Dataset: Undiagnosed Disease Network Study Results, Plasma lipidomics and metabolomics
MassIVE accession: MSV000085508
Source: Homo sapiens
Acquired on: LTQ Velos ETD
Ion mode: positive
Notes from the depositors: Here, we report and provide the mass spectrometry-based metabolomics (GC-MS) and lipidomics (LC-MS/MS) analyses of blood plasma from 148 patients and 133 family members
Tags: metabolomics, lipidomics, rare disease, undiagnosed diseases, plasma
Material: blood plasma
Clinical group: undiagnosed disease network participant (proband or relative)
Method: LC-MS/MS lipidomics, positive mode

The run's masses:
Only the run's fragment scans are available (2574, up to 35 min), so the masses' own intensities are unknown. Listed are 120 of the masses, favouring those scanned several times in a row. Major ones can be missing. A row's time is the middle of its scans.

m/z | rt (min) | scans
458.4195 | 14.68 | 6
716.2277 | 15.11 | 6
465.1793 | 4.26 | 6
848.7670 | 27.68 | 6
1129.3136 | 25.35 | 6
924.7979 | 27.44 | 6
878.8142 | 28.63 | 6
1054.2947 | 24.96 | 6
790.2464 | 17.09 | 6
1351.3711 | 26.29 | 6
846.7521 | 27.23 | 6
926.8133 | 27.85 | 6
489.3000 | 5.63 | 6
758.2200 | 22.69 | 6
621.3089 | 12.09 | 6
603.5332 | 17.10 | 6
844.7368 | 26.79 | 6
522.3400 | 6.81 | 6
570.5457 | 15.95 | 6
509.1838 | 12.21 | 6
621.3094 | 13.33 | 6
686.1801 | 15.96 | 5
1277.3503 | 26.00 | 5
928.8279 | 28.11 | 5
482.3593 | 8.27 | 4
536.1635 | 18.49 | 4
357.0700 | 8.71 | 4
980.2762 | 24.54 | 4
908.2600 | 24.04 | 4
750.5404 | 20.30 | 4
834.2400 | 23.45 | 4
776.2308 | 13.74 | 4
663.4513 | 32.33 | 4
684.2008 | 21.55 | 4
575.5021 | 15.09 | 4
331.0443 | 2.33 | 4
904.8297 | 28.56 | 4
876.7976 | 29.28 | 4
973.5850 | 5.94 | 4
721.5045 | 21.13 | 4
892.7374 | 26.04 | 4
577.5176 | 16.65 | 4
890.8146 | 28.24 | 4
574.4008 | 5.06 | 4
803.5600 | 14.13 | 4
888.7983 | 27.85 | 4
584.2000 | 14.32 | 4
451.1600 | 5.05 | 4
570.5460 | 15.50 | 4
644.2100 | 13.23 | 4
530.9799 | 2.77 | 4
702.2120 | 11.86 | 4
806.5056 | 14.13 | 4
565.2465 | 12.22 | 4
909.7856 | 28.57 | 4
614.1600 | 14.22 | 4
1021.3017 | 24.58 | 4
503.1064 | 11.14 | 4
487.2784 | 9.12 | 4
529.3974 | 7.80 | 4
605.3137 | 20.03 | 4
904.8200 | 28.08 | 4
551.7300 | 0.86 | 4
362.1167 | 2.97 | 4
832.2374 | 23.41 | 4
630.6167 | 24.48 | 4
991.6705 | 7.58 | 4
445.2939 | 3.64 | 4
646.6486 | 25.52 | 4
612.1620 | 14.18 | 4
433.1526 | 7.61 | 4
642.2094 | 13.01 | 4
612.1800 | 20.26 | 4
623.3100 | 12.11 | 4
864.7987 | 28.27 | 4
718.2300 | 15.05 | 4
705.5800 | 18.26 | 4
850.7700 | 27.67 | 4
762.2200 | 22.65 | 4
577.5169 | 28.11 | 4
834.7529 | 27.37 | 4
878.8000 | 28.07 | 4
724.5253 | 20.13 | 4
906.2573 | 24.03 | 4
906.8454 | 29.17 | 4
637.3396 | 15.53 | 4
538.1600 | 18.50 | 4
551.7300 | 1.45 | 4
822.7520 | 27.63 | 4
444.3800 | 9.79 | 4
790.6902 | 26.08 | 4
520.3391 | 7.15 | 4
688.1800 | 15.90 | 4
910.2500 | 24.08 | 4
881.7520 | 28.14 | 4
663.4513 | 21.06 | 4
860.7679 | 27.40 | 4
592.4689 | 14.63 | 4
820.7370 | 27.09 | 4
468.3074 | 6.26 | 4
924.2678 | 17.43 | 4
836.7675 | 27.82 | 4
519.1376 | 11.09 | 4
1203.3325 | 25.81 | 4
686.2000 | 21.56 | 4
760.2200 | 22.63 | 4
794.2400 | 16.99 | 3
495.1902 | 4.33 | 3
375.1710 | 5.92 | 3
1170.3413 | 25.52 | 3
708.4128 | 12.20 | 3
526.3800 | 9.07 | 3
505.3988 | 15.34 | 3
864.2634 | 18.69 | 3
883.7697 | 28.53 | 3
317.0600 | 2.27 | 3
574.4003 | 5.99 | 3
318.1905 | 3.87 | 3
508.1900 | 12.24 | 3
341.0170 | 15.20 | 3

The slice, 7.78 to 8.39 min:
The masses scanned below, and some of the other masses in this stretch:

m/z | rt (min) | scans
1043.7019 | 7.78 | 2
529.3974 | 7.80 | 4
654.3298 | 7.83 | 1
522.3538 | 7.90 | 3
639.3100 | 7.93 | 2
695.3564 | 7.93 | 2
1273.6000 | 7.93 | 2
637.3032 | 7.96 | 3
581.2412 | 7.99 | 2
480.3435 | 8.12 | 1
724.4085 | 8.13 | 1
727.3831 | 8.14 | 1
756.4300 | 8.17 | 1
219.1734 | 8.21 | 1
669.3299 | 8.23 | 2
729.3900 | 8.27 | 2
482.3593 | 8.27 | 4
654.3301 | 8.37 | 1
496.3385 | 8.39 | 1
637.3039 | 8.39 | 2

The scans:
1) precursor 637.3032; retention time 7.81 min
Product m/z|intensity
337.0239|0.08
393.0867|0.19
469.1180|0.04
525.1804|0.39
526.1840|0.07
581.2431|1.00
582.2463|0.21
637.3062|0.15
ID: Tentative composition C33H51O8P2+.
Possible structures for C33H50O8P2 [M+H]+ (probability): CC(C)(C)c1ccc(OP2(=O)OCC3(CO2)COP(=O)(Oc2ccc(C(C)(C)C)cc2C(C)(C)C)OC3)c(C(C)(C)C)c1 0.47; none of these 0.53
Annotated peaks: 637.3062: C33H51O8P2+ precursor; 581.2431: C29H43O8P2+ loss of C4H8; 525.1804: C25H35O8P2+; 469.1180: C21H27O8P2+; 393.0867: C15H23O8P2+; 337.0239: C11H15O8P2+

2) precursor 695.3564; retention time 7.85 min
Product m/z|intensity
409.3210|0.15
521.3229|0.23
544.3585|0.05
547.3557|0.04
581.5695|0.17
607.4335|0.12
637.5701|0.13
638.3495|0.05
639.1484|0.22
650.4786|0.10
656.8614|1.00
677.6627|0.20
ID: Tentative composition C35H57N2O8P2+. This ion alone may not settle the call. Some main peaks are unassigned, so the spectrum may be mixed.

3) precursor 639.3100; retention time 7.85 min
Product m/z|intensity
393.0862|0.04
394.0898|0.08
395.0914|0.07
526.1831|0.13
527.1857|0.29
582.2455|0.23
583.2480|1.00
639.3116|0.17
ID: Mass differences fit C4H8 to 583.2480. Ranked ion formulas (unconfirmed): C31H47N2O12+ 0.17.

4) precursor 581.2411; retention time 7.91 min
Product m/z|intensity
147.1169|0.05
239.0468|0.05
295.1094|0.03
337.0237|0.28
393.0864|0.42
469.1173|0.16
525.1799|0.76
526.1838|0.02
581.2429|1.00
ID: Mass differences fit C4H8 to 525.1799. Small ions: 147.1169 C11H15+. Ranked ion formulas (unconfirmed): C29H43O8P2+ 0.23.

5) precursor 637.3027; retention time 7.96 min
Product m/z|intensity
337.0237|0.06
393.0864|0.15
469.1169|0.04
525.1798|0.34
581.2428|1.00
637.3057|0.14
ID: Tentative composition C33H51O8P2+. This ion alone may not settle the call.
Annotated peaks: 637.3057: C33H51O8P2+ precursor; 581.2428: C29H43O8P2+ loss of C4H8; 525.1798: C25H35O8P2+; 393.0864: C15H23O8P2+; 337.0237: C11H15O8P2+

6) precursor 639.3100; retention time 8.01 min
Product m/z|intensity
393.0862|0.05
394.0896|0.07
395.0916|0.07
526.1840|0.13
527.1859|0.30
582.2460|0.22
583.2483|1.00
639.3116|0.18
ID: Mass differences fit C4H8 to 583.2483. Ranked ion formulas (unconfirmed): C31H47N2O12+ 0.22.

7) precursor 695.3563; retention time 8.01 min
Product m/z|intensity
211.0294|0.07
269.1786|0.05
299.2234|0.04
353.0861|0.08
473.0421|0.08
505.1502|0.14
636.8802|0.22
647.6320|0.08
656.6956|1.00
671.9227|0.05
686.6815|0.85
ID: Tentative composition C35H57N2O8P2+. This ion alone may not settle the call. Some main peaks are unassigned, so the spectrum may be mixed.

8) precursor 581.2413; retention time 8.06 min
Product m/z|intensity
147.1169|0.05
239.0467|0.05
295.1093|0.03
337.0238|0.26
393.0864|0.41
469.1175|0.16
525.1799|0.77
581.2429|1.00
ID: Mass differences fit C4H8 to 525.1799. Small ions: 147.1169 C11H15+. Ranked ion formulas (unconfirmed): C29H43O8P2+ 0.24.

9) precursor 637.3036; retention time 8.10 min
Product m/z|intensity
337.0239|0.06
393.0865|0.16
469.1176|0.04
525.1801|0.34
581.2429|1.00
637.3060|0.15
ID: Tentative composition C33H51O8P2+. This ion alone may not settle the call.
Annotated peaks: 637.3060: C33H51O8P2+ precursor; 581.2429: C29H43O8P2+ loss of C4H8; 525.1801: C25H35O8P2+; 393.0865: C15H23O8P2+; 337.0239: C11H15O8P2+

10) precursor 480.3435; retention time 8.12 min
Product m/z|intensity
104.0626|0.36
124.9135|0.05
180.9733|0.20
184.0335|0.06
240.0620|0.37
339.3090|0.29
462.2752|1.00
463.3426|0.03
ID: Composition C24H51NO6P+; not identified further. A better scan would help confirm this.

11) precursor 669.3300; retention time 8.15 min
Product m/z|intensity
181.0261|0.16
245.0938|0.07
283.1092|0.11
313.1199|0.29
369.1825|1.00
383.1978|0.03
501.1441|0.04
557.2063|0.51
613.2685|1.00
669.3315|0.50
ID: Mass differences fit C4H8 to 613.2685. Ranked ion formulas (unconfirmed): C34H55O9P2+ 0.21.

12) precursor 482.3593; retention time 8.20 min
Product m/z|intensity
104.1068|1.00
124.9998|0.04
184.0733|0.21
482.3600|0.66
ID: Likely the lipid LPC O-16:0 (C24H52NO6P, [M+H]+).
Annotated peaks: 482.3600: C24H53NO6P+ precursor; 184.0733: C5H15NO4P+; 124.9998: C2H6O4P+; 104.1068: C5H14NO+

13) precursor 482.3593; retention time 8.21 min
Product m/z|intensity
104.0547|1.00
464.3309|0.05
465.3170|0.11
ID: Tentative composition C24H53NO6P+. A better scan would help confirm this. Some main peaks are unassigned, so the spectrum may be mixed.

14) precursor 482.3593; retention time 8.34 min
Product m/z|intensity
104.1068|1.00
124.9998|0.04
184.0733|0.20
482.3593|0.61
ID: Likely the lipid LPC O-16:0 (C24H52NO6P, [M+H]+).
Annotated peaks: 482.3593: C24H53NO6P+ precursor; 184.0733: C5H15NO4P+; 104.1068: C5H14NO+

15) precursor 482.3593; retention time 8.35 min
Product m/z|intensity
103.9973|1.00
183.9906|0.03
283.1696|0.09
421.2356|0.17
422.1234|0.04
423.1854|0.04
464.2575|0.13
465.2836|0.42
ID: Composition C24H53NO6P+; not identified further. A better scan would help confirm this.

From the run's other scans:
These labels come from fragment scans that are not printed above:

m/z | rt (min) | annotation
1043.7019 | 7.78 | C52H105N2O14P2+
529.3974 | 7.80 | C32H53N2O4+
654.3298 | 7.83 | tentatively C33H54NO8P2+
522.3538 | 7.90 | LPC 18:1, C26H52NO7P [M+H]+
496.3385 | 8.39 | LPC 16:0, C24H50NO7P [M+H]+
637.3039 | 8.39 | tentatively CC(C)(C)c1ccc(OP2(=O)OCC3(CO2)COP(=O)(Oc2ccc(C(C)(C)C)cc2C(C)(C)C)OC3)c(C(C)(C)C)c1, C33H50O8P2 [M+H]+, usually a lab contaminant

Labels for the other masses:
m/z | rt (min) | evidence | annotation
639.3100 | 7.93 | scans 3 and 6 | unknown
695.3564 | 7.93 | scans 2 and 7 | tentatively C35H57N2O8P2+ (the spectrum may be mixed)
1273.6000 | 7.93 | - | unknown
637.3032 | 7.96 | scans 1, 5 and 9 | tentatively C33H51O8P2+
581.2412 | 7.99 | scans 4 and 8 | unknown
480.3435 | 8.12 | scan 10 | probably C24H51NO6P+
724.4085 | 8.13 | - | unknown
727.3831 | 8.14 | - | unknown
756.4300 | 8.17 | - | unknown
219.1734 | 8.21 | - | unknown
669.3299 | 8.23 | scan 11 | unknown
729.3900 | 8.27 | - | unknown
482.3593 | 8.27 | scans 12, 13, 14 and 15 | likely LPC O-16:0, C24H52NO6P [M+H]+
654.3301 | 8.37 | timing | probably [M+NH4]+ of the molecule that gives 637.3039 (C33H50O8P2), usually a lab contaminant

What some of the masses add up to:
- At 8.39 min, 2 masses probably come from one molecule, tentatively CC(C)(C)c1ccc(OP2(=O)OCC3(CO2)COP(=O)(Oc2ccc(C(C)(C)C)cc2C(C)(C)C)OC3)c(C(C)(C)C)c1 (C33H50O8P2), usually a lab contaminant: 637.3039 [M+H]+ and 654.3301 [M+NH4]+.